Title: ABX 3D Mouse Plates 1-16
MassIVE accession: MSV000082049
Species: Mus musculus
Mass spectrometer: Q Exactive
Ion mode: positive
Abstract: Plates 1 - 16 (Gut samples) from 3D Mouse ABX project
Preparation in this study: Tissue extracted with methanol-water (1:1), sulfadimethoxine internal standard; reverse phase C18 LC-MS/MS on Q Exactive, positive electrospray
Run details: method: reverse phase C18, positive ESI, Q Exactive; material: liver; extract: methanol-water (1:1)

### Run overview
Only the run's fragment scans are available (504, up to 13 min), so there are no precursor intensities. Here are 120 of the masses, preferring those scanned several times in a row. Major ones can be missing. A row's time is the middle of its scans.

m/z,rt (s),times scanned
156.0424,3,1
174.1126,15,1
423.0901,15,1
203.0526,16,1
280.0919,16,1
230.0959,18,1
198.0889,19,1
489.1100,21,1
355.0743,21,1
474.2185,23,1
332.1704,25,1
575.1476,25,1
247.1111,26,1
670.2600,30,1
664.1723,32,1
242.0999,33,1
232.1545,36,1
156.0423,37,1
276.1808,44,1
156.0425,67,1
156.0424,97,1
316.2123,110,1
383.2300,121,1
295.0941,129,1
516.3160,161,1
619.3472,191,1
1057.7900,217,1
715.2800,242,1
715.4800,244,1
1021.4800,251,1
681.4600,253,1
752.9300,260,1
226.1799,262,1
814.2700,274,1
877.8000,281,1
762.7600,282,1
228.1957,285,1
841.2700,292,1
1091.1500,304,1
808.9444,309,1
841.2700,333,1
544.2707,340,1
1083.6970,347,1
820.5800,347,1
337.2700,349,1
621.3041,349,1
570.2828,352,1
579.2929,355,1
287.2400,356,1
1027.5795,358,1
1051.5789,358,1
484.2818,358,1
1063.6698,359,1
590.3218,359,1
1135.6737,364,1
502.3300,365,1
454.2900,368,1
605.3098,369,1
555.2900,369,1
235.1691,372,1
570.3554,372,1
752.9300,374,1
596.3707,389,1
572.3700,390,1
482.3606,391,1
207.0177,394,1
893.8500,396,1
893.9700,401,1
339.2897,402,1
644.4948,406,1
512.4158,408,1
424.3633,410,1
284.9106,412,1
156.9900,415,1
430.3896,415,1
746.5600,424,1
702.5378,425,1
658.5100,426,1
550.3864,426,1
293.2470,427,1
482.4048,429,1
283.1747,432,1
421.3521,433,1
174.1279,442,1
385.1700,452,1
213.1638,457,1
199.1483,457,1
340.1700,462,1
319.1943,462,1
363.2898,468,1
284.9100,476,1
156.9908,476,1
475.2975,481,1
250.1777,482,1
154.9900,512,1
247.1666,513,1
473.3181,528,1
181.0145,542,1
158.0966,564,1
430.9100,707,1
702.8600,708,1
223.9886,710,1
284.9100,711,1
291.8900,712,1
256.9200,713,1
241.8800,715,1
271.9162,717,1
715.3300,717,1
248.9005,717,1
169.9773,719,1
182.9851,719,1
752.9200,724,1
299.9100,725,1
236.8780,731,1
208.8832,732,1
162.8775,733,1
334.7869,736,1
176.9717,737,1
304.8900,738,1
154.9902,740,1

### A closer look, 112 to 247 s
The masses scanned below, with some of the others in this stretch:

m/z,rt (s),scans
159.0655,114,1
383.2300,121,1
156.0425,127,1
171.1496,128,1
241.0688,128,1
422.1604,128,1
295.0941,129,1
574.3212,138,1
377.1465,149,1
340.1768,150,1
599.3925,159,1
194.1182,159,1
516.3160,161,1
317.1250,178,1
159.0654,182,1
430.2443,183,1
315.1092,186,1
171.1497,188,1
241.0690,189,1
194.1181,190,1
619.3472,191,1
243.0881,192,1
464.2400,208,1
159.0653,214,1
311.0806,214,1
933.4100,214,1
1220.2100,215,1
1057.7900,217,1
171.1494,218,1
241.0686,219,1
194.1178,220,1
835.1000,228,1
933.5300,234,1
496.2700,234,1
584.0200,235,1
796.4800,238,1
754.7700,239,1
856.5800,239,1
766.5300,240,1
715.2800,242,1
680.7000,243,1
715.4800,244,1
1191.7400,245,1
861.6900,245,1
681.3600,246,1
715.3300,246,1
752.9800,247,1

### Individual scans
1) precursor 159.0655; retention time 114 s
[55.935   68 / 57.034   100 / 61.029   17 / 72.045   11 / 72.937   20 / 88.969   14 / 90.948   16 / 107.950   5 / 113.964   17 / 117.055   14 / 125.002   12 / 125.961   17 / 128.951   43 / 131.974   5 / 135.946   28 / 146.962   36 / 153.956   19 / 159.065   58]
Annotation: Tentative composition C7H11O4+.

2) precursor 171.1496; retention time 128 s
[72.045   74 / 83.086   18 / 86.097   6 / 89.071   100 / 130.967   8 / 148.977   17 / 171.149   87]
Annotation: Likely formula C9H18N2O ([M+H]+, ion C9H19N2O+).
Candidates for C9H18N2O [M+H]+, with the chance of each: 0.28 3-Cyclohexyl-1,1-dimethylurea, CN(C)C(=O)NC1CCCCC1; 0.72 something else

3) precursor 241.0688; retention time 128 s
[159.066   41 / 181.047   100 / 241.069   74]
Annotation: [M+Na]+ of C9H14O6; best candidate, uncertain: triacetin, CC(=O)OCC(COC(C)=O)OC(C)=O.
Candidates for C9H14O6 [M+Na]+, with the chance of each: 0.62 triacetin, CC(=O)OCC(COC(C)=O)OC(C)=O; 0.05 dimethyl 3-acetyloxypentanedioate, COC(=O)CC(CC(=O)OC)OC(C)=O; 0.33 something else

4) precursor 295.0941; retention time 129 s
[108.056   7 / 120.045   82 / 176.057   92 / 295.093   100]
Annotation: The ion is C14H11N6O2+. Likely class: Pteridines and derivatives.

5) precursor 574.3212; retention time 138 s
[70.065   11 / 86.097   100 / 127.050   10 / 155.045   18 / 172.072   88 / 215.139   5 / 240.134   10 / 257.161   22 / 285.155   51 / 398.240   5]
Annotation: Fragments with one fitting formula: 172.072 C6H10N3O3+, 155.045 C6H7N2O3+, 127.050 C5H7N2O2+, 86.097 C5H12N+, 70.065 C4H8N+. Often a marker: 86.097 (leucine or isoleucine immonium); isomers are possible.

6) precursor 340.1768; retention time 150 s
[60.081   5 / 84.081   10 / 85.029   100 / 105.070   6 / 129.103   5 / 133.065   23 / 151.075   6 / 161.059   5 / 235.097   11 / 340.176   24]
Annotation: Tentative composition C17H26NO6+.

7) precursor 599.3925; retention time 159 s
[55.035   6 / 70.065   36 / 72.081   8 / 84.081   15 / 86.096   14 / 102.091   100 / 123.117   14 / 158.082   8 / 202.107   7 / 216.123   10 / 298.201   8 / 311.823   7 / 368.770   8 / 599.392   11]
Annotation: Fragments with one fitting formula: 123.117 C9H15+, 102.091 C5H12NO+, 86.096 C5H12N+, 84.081 C5H10N+, 70.065 C4H8N+. Often a marker: 70.065 (proline immonium); isomers are possible.

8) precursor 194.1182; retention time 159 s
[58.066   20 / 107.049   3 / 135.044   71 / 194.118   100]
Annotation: [M]+ of C11H16NO2; best candidate, uncertain: (4-carboxyphenyl)methyl-trimethylazanium, C[N+](C)(C)Cc1ccc(C(=O)O)cc1.
Candidates for C11H16NO2 [M]+, with the chance of each: 0.58 (4-carboxyphenyl)methyl-trimethylazanium, C[N+](C)(C)Cc1ccc(C(=O)O)cc1; 0.06 (3-carboxyphenyl)methyl-trimethylazanium, C[N+](C)(C)Cc1cccc(C(=O)O)c1; 0.36 something else

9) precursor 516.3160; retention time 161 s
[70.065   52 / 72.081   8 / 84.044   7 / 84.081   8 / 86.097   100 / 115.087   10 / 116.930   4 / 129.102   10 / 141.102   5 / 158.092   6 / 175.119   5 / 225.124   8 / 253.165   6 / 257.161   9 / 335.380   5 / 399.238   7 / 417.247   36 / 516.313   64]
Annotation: Tentative composition C22H42N7O7+. This scan alone may not settle the call.

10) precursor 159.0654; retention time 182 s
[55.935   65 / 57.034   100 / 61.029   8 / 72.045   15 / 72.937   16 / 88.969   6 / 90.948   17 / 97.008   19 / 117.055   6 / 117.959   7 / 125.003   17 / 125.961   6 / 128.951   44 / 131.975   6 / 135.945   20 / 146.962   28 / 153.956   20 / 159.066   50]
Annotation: Tentative composition C7H11O4+.

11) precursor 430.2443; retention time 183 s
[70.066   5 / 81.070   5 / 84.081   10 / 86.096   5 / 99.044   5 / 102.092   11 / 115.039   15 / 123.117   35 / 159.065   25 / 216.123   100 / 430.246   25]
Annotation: Likely COC(=O)CCC(=O)OCCN1C(C)(C)CC(OC(=O)CCC(=O)OC)CC1(C)C (C21H35NO8, [M+H]+). Likely class: Carboxylic acids and derivatives.
Candidates for C21H35NO8 [M+H]+, with the chance of each: 0.77 COC(=O)CCC(=O)OCCN1C(C)(C)CC(OC(=O)CCC(=O)OC)CC1(C)C; 0.23 something else

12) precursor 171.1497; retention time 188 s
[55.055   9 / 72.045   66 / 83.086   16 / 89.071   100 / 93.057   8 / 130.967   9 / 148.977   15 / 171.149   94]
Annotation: Likely formula C9H18N2O ([M+H]+, ion C9H19N2O+).
Candidates for C9H18N2O [M+H]+, with the chance of each: 0.28 3-Cyclohexyl-1,1-dimethylurea, CN(C)C(=O)NC1CCCCC1; 0.72 something else

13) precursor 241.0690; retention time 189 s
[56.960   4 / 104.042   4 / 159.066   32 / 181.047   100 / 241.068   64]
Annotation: [M+Na]+ of C9H14O6; best candidate, uncertain: triacetin, CC(=O)OCC(COC(C)=O)OC(C)=O.
Candidates for C9H14O6 [M+Na]+, with the chance of each: 0.66 triacetin, CC(=O)OCC(COC(C)=O)OC(C)=O; 0.03 dimethyl 3-acetyloxypentanedioate, COC(=O)CC(CC(=O)OC)OC(C)=O; 0.31 something else

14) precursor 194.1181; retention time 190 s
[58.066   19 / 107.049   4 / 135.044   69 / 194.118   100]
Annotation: [M]+ of C11H16NO2; best candidate, uncertain: (4-carboxyphenyl)methyl-trimethylazanium, C[N+](C)(C)Cc1ccc(C(=O)O)cc1.
Candidates for C11H16NO2 [M]+, with the chance of each: 0.58 (4-carboxyphenyl)methyl-trimethylazanium, C[N+](C)(C)Cc1ccc(C(=O)O)cc1; 0.06 (3-carboxyphenyl)methyl-trimethylazanium, C[N+](C)(C)Cc1cccc(C(=O)O)c1; 0.36 something else

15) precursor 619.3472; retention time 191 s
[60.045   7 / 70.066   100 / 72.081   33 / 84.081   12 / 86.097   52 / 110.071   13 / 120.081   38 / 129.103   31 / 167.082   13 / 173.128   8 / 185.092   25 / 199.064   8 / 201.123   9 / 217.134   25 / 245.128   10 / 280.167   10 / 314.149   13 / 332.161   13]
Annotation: Likely formula C30H46N6O8 ([M+H]+, ion C30H47N6O8+).
Candidates for C30H46N6O8 [M+H]+, with the chance of each: 0.10 CC(C)CC(NC(=O)C(CO)NC(=O)C1CCCN1C(=O)C(N)Cc1ccccc1)C(=O)NC(C(=O)NCC(=O)O)C(C)C (in silico); 0.03 CCC(C)C(NC(=O)C(CO)NC(=O)C1CCCN1C(=O)C(N)Cc1ccccc1)C(=O)NC(C(=O)NCC(=O)O)C(C)C (in silico); 0.87 something else

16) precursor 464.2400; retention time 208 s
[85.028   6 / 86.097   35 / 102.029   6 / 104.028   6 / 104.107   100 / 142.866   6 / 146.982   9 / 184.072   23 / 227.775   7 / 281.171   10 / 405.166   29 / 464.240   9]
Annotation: A weak lead: LPC 11:0;O, C19H40NO8P, [M+Na]+.

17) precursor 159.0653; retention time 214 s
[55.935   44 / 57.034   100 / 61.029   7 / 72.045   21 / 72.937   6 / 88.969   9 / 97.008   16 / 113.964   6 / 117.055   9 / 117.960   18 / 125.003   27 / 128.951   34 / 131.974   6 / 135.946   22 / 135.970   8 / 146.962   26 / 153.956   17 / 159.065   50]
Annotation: Tentative composition C7H11O4+.

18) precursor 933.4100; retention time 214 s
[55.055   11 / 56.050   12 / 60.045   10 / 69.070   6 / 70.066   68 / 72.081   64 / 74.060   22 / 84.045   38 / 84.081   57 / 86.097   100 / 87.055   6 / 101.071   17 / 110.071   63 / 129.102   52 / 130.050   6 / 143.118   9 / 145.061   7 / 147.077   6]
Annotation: Fragments with one fitting formula: 110.071 C5H8N3+, 86.097 C5H12N+, 84.081 C5H10N+, 72.081 C4H10N+, 70.066 C4H8N+. Often a marker: 110.071 (histidine immonium), 86.097 (leucine or isoleucine immonium), 84.081 (lysine or pipecolate immonium); isomers are possible.

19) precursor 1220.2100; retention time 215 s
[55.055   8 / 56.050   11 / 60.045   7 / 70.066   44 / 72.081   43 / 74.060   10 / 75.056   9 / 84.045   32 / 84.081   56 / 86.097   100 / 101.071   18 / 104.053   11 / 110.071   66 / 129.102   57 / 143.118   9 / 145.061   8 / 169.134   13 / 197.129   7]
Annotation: Fragments with one fitting formula: 129.102 C6H13N2O+, 110.071 C5H8N3+, 86.097 C5H12N+, 84.081 C5H10N+, 70.066 C4H8N+. Often a marker: 110.071 (histidine immonium), 86.097 (leucine or isoleucine immonium), 84.081 (lysine or pipecolate immonium); isomers are possible.

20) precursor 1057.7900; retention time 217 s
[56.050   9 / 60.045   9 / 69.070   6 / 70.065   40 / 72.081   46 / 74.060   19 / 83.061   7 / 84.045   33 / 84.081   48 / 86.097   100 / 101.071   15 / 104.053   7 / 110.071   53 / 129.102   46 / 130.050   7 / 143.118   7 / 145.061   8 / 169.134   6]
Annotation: Fragments with one fitting formula: 129.102 C6H13N2O+, 110.071 C5H8N3+, 86.097 C5H12N+, 84.081 C5H10N+, 72.081 C4H10N+. Often a marker: 110.071 (histidine immonium), 86.097 (leucine or isoleucine immonium), 84.081 (lysine or pipecolate immonium); isomers are possible.

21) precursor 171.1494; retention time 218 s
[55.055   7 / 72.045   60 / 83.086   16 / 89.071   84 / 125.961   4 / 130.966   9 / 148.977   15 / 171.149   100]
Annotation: Likely formula C9H18N2O ([M+H]+, ion C9H19N2O+).
Candidates for C9H18N2O [M+H]+, with the chance of each: 0.28 3-Cyclohexyl-1,1-dimethylurea, CN(C)C(=O)NC1CCCCC1; 0.72 something else

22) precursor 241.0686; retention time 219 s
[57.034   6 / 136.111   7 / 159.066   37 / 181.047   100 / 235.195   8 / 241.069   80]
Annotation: Likely triacetin, CC(=O)OCC(COC(C)=O)OC(C)=O (C9H14O6, [M+Na]+). Likely class: Glycerolipids.
Candidates for C9H14O6 [M+Na]+, with the chance of each: 0.78 triacetin, CC(=O)OCC(COC(C)=O)OC(C)=O; 0.22 something else

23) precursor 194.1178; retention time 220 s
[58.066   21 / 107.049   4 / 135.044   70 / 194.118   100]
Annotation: [M]+ of C11H16NO2; best candidate, uncertain: (4-carboxyphenyl)methyl-trimethylazanium, C[N+](C)(C)Cc1ccc(C(=O)O)cc1.
Candidates for C11H16NO2 [M]+, with the chance of each: 0.58 (4-carboxyphenyl)methyl-trimethylazanium, C[N+](C)(C)Cc1ccc(C(=O)O)cc1; 0.06 (3-carboxyphenyl)methyl-trimethylazanium, C[N+](C)(C)Cc1cccc(C(=O)O)c1; 0.36 something else

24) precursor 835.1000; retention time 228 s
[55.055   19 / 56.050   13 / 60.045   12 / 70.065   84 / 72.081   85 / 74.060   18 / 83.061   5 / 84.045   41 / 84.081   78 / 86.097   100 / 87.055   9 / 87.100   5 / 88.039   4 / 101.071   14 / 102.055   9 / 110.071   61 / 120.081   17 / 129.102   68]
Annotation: Fragments with one fitting formula: 129.102 C6H13N2O+, 86.097 C5H12N+, 84.081 C5H10N+, 72.081 C4H10N+, 70.065 C4H8N+. Often a marker: 86.097 (leucine or isoleucine immonium), 84.081 (lysine or pipecolate immonium), 70.065 (proline immonium); isomers are possible.

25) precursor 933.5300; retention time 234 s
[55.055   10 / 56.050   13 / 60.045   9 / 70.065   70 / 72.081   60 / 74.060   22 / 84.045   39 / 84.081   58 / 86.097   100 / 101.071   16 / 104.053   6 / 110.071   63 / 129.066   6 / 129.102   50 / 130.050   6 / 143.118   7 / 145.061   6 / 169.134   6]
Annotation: Tentative composition C44H71N10O12+. The selected precursor is its M+2 isotope peak.

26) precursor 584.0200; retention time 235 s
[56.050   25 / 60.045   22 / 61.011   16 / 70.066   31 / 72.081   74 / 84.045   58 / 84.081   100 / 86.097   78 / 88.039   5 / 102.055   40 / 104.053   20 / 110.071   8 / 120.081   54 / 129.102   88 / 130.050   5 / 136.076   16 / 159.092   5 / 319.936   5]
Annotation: Fragments with one fitting formula: 129.102 C6H13N2O+, 86.097 C5H12N+, 84.081 C5H10N+, 84.045 C4H6NO+, 72.081 C4H10N+. Often a marker: 86.097 (leucine or isoleucine immonium), 84.081 (lysine or pipecolate immonium), 84.045 (glutamate or glutamine fragment); isomers are possible.

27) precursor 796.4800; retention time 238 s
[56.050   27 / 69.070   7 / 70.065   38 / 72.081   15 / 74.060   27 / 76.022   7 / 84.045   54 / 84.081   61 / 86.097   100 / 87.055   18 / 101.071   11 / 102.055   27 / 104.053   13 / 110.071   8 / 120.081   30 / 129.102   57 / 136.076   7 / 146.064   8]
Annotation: Fragments with one fitting formula: 129.102 C6H13N2O+, 86.097 C5H12N+, 84.081 C5H10N+, 84.045 C4H6NO+, 70.065 C4H8N+. Often a marker: 86.097 (leucine or isoleucine immonium), 84.081 (lysine or pipecolate immonium), 84.045 (glutamate or glutamine fragment); isomers are possible.

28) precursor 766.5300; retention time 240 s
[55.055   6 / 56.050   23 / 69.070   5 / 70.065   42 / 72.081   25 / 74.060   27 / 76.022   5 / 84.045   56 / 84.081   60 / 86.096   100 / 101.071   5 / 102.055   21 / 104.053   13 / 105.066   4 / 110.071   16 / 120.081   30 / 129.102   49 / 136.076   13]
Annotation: Fragments with one fitting formula: 129.102 C6H13N2O+, 86.096 C5H12N+, 84.081 C5H10N+, 84.045 C4H6NO+, 70.065 C4H8N+. Often a marker: 86.096 (leucine or isoleucine immonium), 84.081 (lysine or pipecolate immonium), 84.045 (glutamate or glutamine fragment); isomers are possible.

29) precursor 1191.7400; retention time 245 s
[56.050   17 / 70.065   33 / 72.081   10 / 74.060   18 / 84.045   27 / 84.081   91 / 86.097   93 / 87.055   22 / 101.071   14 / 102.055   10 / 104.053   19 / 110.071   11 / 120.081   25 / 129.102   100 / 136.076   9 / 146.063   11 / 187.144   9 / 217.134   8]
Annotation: Fragments with one fitting formula: 129.102 C6H13N2O+, 86.097 C5H12N+, 84.081 C5H10N+, 84.045 C4H6NO+, 70.065 C4H8N+. Often a marker: 86.097 (leucine or isoleucine immonium), 84.081 (lysine or pipecolate immonium), 84.045 (glutamate or glutamine fragment); isomers are possible.

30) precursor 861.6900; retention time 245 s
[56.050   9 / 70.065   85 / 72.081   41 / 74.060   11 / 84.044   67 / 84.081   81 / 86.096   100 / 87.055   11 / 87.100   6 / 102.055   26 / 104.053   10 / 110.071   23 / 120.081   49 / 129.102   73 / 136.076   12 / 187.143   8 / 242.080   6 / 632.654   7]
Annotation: Fragments with one fitting formula: 129.102 C6H13N2O+, 86.096 C5H12N+, 84.081 C5H10N+, 84.044 C4H6NO+, 70.065 C4H8N+. Often a marker: 86.096 (leucine or isoleucine immonium), 84.081 (lysine or pipecolate immonium), 84.044 (glutamate or glutamine fragment); isomers are possible.

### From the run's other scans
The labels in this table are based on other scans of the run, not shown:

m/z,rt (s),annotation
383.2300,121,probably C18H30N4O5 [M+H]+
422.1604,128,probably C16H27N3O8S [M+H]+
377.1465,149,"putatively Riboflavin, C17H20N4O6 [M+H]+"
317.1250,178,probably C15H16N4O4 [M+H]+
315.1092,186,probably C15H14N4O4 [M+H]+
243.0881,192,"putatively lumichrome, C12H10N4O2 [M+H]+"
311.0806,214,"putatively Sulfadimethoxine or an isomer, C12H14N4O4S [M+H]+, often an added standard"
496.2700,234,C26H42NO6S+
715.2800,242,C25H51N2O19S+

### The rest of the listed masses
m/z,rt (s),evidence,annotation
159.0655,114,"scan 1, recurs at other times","tentatively C7H11O4+ (perhaps background, or a peak's tail)"
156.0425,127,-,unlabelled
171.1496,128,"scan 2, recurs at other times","probably C9H18N2O [M+H]+ (perhaps background, or a peak's tail)"
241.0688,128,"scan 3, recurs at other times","tentatively triacetin, C9H14O6 [M+Na]+ (perhaps background, or a peak's tail)"
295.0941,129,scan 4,C14H11N6O2+
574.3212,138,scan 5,unlabelled
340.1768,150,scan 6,tentatively C17H26NO6+
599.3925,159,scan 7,unlabelled
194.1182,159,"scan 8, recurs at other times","tentatively (4-carboxyphenyl)methyl-trimethylazanium, C11H16NO2 [M]+, usually a lab contaminant (perhaps background, or a peak's tail)"
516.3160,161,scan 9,tentatively C22H42N7O7+
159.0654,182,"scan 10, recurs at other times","tentatively C7H11O4+ (perhaps background, or a peak's tail)"
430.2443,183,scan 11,"likely COC(=O)CCC(=O)OCCN1C(C)(C)CC(OC(=O)CCC(=O)OC)CC1(C)C, C21H35NO8 [M+H]+, usually a lab contaminant"
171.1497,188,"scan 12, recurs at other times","probably C9H18N2O [M+H]+ (perhaps background, or a peak's tail)"
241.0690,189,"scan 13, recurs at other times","tentatively triacetin, C9H14O6 [M+Na]+ (perhaps background, or a peak's tail)"
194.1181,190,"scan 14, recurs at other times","tentatively (4-carboxyphenyl)methyl-trimethylazanium, C11H16NO2 [M]+, usually a lab contaminant (perhaps background, or a peak's tail)"
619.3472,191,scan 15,probably C30H46N6O8 [M+H]+
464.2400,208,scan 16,"tentatively LPC 11:0;O, C19H40NO8P [M+Na]+"
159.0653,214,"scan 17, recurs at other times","tentatively C7H11O4+ (perhaps background, or a peak's tail)"
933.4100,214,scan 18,unlabelled
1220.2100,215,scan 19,unlabelled
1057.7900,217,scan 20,unlabelled
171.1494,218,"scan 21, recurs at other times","probably C9H18N2O [M+H]+ (perhaps background, or a peak's tail)"
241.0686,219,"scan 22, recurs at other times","likely triacetin, C9H14O6 [M+Na]+ (perhaps background, or a peak's tail)"
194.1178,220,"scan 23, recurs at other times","tentatively (4-carboxyphenyl)methyl-trimethylazanium, C11H16NO2 [M]+, usually a lab contaminant (perhaps background, or a peak's tail)"
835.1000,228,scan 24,unlabelled
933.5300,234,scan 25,perhaps an isotope peak of C44H71N10O12+
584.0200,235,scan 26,unlabelled
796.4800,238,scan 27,unlabelled
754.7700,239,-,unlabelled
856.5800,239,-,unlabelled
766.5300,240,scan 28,unlabelled
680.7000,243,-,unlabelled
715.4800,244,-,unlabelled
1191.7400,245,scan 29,unlabelled
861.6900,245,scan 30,unlabelled
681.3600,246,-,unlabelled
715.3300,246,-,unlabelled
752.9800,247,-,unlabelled